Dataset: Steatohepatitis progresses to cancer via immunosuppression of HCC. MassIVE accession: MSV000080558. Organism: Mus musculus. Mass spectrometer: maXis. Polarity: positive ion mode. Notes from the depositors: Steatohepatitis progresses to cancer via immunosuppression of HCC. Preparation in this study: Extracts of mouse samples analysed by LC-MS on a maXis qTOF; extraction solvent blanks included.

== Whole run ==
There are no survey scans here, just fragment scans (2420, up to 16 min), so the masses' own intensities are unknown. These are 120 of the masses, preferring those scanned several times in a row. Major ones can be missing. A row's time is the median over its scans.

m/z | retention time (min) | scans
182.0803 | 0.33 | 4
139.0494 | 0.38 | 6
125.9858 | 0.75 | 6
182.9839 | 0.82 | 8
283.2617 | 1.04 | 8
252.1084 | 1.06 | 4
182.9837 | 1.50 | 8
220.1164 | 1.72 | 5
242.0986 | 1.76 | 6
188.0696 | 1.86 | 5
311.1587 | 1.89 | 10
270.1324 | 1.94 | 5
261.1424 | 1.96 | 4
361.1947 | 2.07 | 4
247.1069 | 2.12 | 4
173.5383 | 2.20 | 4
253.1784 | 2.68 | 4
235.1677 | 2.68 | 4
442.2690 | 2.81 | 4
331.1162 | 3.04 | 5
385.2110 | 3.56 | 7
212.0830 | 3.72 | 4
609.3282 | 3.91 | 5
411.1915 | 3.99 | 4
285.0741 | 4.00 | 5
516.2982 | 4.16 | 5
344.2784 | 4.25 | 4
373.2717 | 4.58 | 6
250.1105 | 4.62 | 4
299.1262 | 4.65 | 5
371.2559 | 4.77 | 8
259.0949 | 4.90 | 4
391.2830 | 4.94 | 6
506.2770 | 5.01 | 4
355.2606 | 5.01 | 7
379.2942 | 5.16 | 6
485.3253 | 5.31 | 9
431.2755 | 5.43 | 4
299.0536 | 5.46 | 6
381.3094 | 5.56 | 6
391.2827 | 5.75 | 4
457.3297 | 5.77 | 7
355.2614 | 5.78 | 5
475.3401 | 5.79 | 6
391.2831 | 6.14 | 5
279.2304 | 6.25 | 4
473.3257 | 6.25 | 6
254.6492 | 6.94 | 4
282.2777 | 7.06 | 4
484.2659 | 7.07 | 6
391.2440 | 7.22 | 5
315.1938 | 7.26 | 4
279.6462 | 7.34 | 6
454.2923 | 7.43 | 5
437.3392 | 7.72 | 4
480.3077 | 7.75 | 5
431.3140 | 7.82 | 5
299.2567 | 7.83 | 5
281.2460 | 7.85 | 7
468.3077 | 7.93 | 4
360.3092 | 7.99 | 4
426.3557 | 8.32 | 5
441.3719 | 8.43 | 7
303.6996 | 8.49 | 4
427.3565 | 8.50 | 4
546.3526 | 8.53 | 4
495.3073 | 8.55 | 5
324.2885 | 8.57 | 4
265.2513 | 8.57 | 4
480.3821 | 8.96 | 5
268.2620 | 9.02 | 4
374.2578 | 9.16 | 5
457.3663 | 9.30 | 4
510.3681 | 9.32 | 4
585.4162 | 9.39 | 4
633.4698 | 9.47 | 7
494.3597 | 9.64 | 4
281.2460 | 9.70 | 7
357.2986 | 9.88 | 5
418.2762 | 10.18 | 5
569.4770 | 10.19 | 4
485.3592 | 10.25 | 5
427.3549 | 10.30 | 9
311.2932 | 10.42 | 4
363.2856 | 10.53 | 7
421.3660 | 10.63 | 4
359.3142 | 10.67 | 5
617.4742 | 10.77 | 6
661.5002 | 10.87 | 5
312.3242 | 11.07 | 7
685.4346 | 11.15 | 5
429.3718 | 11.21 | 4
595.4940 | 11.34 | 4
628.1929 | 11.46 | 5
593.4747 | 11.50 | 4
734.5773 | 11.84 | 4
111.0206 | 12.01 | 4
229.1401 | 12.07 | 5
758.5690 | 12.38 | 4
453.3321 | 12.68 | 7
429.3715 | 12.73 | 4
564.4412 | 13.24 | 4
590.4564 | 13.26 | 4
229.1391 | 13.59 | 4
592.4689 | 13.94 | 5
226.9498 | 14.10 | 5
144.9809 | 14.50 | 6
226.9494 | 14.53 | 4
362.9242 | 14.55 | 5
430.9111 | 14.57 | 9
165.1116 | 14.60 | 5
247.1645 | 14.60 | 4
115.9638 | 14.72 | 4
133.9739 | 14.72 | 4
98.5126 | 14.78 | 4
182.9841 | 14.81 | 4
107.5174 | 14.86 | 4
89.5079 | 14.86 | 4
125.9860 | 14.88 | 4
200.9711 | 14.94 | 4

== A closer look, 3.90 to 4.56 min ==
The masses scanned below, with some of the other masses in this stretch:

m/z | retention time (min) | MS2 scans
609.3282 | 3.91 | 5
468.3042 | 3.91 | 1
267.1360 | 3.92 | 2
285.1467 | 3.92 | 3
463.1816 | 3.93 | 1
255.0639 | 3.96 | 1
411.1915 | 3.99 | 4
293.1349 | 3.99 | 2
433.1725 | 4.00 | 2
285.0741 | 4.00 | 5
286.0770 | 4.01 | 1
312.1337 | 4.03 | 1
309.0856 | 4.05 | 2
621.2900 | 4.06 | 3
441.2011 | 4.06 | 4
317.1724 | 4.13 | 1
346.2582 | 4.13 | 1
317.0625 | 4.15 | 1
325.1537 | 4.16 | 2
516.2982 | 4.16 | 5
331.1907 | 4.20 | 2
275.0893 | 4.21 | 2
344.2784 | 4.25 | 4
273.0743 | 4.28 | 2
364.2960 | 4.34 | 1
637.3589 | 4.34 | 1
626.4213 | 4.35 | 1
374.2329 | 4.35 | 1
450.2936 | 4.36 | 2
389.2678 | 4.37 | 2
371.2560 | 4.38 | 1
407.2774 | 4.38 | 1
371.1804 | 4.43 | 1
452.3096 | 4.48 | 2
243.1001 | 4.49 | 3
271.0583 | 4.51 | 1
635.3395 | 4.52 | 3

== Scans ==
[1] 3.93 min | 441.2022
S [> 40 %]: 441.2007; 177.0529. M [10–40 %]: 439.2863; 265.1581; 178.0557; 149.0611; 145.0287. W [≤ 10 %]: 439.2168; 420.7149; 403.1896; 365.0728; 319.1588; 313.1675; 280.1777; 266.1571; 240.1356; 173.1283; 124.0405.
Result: Likely Diferuloyl putrescine, COc1cc(C=CC(=O)NCCCCNC(=O)C=Cc2ccc(O)c(OC)c2)ccc1O or a close isomer (C24H28N2O6, [M+H]+). Confidence 0.75. Class: Cinnamic acids and derivatives.
Candidates for C24H28N2O6 [M+H]+, with the chance of each: Diferuloyl putrescine, COc1cc(C=CC(=O)NCCCCNC(=O)C=Cc2ccc(O)c(OC)c2)ccc1O, p=43%; something else, p=57%

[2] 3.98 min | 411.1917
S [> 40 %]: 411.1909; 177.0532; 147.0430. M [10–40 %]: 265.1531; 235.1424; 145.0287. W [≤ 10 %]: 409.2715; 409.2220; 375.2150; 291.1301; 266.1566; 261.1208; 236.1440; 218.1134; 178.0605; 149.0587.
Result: Likely COc1cc(C=CC(=O)NCCCCNC(=O)C=Cc2ccc(O)cc2)ccc1O (C23H26N2O5, [M+H]+). Confidence 0.71.
Candidates for C23H26N2O5 [M+H]+, with the chance of each: COc1cc(C=CC(=O)NCCCCNC(=O)C=Cc2ccc(O)cc2)ccc1O, p=71%; Coumaroyl feruloylputrescine, COc1cc(C=CC(=O)N(CCCCN)C(=O)C=Cc2ccc(O)cc2)ccc1O, p=4%; something else, p=25%

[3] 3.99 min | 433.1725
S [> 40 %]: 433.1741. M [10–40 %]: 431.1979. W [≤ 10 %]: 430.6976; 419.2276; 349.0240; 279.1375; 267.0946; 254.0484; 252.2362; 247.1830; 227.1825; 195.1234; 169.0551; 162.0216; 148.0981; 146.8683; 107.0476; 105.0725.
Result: Appears at about the same time as scan 2, and together they fit one molecule, C23H26N2O5, as [M+H]+ there and [M+Na]+ here. So this ion is probably C23H26N2NaO5+.

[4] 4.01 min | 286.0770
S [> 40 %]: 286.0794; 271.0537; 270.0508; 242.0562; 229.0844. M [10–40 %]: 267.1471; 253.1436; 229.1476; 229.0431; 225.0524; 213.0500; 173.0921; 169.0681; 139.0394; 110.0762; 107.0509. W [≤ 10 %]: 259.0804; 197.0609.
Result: Tentative composition C16H13O5+. What was isolated is the M+1 isotope of that ion. Confidence 0.65.

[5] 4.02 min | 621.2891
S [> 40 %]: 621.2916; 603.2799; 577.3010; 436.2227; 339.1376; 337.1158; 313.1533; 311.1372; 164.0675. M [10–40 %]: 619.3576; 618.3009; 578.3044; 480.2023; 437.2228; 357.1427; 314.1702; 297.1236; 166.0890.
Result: Ion C33H41N4O8+, likely [M+H]+ of C33H40N4O8; structure open. Confidence 0.92.

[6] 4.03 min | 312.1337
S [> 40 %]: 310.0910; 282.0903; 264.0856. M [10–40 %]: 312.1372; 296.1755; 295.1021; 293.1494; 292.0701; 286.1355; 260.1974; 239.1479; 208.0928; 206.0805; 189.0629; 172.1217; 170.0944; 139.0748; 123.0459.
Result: Tentative composition C17H18N3O3+. Much of the strong signal is not assigned to this ion.

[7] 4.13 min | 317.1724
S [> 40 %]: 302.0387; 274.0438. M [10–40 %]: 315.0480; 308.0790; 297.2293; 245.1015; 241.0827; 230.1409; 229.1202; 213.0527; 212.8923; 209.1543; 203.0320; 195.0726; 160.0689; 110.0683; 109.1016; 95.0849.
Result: Tentative composition C19H25O4+. This scan alone may not settle the call. Much of the strong signal is not assigned to this ion.

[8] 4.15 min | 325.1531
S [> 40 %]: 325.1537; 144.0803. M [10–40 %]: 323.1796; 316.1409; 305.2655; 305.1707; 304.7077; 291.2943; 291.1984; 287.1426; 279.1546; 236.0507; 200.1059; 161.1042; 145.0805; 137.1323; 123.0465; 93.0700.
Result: Ion C19H21N2O3+, likely [M+H]+ of C19H20N2O3; structure open.

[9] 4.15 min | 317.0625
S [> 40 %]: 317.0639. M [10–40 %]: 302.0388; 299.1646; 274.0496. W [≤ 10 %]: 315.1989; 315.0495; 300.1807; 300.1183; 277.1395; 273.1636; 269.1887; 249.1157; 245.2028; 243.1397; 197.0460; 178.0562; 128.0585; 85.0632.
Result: The ion is C16H13O7+. This scan alone may not settle the call.

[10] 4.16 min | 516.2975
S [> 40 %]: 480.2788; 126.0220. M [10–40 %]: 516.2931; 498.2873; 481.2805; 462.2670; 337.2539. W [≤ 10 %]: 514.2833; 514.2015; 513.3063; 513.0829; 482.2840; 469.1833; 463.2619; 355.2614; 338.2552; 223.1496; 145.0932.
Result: Neutral losses: H2O to 498.2873, 3 H2O to 462.2670. Tentatively taurohyocholic acid, CC(CCC(=O)NCCS(=O)(=O)O)C1CCC2C3C(O)C(O)C4CC(O)CCC4(C)C3CCC12C (C26H45NO7S, [M+H]+).

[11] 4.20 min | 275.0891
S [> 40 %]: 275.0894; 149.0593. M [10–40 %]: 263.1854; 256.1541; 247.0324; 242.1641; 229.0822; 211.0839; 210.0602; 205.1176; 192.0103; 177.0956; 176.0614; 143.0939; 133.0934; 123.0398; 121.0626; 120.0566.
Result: Neutral losses: CH2O2 to 229.0822. Tentative composition C15H15O5+. This scan alone may not settle the call.

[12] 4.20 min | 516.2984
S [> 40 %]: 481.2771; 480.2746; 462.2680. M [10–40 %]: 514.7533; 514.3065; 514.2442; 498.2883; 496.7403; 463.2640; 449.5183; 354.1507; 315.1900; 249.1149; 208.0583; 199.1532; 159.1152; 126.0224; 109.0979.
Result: Neutral losses: H2O to 498.2883, 2 H2O to 480.2746, 3 H2O to 462.2680. Ion C26H46NO7S+, likely [M+H]+ of C26H45NO7S; structure open.

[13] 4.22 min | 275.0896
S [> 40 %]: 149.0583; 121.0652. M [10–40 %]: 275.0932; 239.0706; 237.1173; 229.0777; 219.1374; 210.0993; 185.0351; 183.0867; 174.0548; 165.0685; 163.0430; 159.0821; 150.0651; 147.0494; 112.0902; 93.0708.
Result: Tentative composition C15H15O5+.

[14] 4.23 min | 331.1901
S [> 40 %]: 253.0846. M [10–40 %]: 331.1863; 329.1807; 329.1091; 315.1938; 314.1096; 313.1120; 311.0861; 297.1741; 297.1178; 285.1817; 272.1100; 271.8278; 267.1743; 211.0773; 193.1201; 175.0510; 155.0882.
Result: Neutral losses: CH2O2 + H2O to 267.1743. Tentative composition C20H27O4+. Much of the strong signal is not assigned to this ion.

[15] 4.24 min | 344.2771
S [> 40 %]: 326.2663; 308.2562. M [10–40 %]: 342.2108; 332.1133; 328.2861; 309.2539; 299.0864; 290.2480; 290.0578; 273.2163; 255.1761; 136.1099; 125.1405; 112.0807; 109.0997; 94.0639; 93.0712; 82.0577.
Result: Neutral losses: H2O to 326.2663, 2 H2O to 308.2562. The ion is C19H38NO4+.

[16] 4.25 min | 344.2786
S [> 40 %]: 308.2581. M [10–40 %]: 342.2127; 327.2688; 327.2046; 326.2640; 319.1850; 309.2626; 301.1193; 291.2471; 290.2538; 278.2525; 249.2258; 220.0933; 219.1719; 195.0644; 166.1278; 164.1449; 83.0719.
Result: Neutral losses: 2 H2O to 308.2581. The ion is C19H38NO4+. Much of the strong signal is not assigned to this ion.

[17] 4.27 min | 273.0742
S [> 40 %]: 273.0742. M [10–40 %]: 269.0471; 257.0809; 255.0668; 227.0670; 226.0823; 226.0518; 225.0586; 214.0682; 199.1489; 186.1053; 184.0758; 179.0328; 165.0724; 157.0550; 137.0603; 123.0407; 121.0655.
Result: Neutral losses: CH2O2 to 227.0670. No confident formula. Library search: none.

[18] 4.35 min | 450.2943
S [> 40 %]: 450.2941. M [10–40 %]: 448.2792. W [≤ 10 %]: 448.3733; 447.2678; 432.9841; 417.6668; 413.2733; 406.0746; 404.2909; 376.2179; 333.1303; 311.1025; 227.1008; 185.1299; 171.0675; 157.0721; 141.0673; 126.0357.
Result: Tentative composition C24H40N3O5+. This scan alone may not settle the call.

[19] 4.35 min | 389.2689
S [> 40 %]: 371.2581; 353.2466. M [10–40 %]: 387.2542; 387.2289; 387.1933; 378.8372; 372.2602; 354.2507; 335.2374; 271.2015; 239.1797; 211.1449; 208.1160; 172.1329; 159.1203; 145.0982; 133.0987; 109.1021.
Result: Neutral losses: H2O to 371.2581, 2 H2O to 353.2466, 3 H2O to 335.2374. The ion is C24H37O4+. This scan alone may not settle the call.

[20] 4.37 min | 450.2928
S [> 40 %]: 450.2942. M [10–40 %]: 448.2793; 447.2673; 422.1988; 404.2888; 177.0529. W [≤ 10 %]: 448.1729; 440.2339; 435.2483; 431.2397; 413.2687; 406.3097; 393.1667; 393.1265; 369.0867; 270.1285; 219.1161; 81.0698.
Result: By mass alone: 81.0698 C6H9+. Candidate ion formulas, none certain: C24H40N3O5+, score 0.09. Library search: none.

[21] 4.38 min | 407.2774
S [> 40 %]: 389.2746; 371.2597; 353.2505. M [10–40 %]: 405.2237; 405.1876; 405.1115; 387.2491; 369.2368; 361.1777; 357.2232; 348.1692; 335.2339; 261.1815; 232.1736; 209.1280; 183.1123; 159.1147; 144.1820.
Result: The ion is C24H39O5+. Much of the strong signal is not assigned to this ion.

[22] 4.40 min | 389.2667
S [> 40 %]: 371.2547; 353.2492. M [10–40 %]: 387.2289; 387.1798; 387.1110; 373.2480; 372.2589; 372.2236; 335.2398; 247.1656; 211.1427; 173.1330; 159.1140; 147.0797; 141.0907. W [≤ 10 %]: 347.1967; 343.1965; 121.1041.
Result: Neutral losses: H2O to 371.2547. Ion C24H37O4+, likely [M+H]+ of C24H36O4; structure open.

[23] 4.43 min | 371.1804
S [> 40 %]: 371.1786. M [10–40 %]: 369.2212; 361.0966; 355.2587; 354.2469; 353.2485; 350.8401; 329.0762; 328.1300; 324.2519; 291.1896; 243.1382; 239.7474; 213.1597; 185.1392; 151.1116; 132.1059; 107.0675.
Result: Tentative composition C20H28NaO5+. This ion alone may not settle the call.

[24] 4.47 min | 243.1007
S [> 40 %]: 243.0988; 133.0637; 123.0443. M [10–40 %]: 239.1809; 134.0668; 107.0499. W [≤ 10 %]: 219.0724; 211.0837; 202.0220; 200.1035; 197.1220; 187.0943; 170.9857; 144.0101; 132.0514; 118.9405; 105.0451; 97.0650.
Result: Ion C15H15O3+, likely [M+H]+ of C15H14O3; structure open. This scan alone may not settle the call. Confidence 0.78.
Candidates for C15H14O3 [M+H]+, with the chance of each: Equol, Oc1ccc(C2COc3cc(O)ccc3C2)cc1, p=17%; 2-(2-hydroxyphenyl)-3,4-dihydro-2H-chromen-7-ol, Oc1ccc2c(c1)OC(c1ccccc1O)CC2, p=3%; something else, p=80%

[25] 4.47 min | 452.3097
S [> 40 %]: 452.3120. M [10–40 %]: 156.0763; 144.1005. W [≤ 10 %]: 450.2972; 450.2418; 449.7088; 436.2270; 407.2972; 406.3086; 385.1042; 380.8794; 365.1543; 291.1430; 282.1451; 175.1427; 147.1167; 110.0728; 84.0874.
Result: Tentative composition C24H42N3O5+. This scan alone may not settle the call.

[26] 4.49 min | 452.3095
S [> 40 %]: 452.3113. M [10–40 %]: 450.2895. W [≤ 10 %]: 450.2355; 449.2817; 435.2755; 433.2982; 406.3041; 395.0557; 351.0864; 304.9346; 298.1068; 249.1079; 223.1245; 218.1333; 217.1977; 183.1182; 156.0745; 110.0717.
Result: Neutral losses: CH2O2 to 406.3041. Tentative composition C24H42N3O5+. This scan alone may not settle the call.

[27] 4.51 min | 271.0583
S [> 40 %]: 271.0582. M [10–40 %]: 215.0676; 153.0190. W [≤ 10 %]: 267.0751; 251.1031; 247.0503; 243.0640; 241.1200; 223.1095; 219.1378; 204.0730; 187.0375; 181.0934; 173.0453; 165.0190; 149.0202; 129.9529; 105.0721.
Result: Neutral losses: CO to 243.0640. The ion is C15H11O5+.

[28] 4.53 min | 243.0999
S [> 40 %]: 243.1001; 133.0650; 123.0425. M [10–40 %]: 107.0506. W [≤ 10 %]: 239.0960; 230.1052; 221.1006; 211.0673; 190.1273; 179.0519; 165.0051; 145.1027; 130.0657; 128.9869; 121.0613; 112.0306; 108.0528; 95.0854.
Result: Ion C15H15O3+, likely [M+H]+ of C15H14O3; structure open. Confidence 0.84.
Candidates for C15H14O3 [M+H]+, with the chance of each: Equol, Oc1ccc(C2COc3cc(O)ccc3C2)cc1, p=25%; 3-(3-hydroxyphenyl)-3,4-dihydro-2H-1-benzopyran-7-ol, Oc1cccc(C2COc3cc(O)ccc3C2)c1, p=18%; 2-[2-(3-hydroxyphenyl)prop-2-enyl]benzene-1,4-diol, C=C(Cc1cc(O)ccc1O)c1cccc(O)c1, p=5%; something else, p=52%

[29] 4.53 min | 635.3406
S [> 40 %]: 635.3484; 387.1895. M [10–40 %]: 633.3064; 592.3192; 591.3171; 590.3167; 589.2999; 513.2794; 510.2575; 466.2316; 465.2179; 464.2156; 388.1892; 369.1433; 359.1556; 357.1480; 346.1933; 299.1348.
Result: Neutral losses: CH3NO to 590.3167, C2H6O to 589.2999. No confident formula. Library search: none.

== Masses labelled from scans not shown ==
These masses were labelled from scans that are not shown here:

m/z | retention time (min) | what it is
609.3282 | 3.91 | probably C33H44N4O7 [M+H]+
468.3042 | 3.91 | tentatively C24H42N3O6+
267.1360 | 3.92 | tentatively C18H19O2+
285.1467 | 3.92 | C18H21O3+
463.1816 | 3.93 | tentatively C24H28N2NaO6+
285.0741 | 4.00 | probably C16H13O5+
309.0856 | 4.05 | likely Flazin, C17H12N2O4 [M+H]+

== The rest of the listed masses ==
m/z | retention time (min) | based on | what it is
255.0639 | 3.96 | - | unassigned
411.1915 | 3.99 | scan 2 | likely COc1cc(C=CC(=O)NCCCCNC(=O)C=Cc2ccc(O)cc2)ccc1O, C23H26N2O5 [M+H]+
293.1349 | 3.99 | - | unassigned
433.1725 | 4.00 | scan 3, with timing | probably [M+Na]+ of the molecule that gives 411.1915 (C23H26N2O5)
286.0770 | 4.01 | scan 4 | perhaps an isotope peak of C16H13O5+
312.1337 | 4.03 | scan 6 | tentatively C17H18N3O3+ (the spectrum may be mixed)
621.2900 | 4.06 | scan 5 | probably C33H40N4O8 [M+H]+
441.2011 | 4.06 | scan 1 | likely Diferuloyl putrescine or an isomer, C24H28N2O6 [M+H]+
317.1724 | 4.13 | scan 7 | tentatively C19H25O4+ (the spectrum may be mixed)
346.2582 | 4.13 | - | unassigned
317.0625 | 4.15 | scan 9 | probably C16H13O7+
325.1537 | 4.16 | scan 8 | probably C19H20N2O3 [M+H]+
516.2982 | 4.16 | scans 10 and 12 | tentatively taurohyocholic acid, C26H45NO7S [M+H]+
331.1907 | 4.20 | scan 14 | tentatively C20H27O4+ (the spectrum may be mixed)
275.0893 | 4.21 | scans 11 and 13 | tentatively C15H15O5+
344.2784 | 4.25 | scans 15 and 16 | probably C19H38NO4+
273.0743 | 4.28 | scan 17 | unassigned
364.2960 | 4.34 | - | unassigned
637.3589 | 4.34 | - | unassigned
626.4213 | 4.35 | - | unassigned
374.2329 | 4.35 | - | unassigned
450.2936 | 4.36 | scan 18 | tentatively C24H40N3O5+
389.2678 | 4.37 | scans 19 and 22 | probably C24H36O4 [M+H]+
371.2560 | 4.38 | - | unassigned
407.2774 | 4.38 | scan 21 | probably C24H39O5+ (the spectrum may be mixed)
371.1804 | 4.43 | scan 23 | tentatively C20H28NaO5+
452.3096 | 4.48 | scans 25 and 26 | tentatively C24H42N3O5+
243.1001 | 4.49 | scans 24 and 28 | probably C15H14O3 [M+H]+
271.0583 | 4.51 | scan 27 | probably C15H11O5+
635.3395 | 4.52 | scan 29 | unassigned

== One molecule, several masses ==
- At 3.99 min, 2 masses probably come from one molecule, likely COc1cc(C=CC(=O)NCCCCNC(=O)C=Cc2ccc(O)cc2)ccc1O (C23H26N2O5): 411.1915 [M+H]+ and 433.1725 [M+Na]+.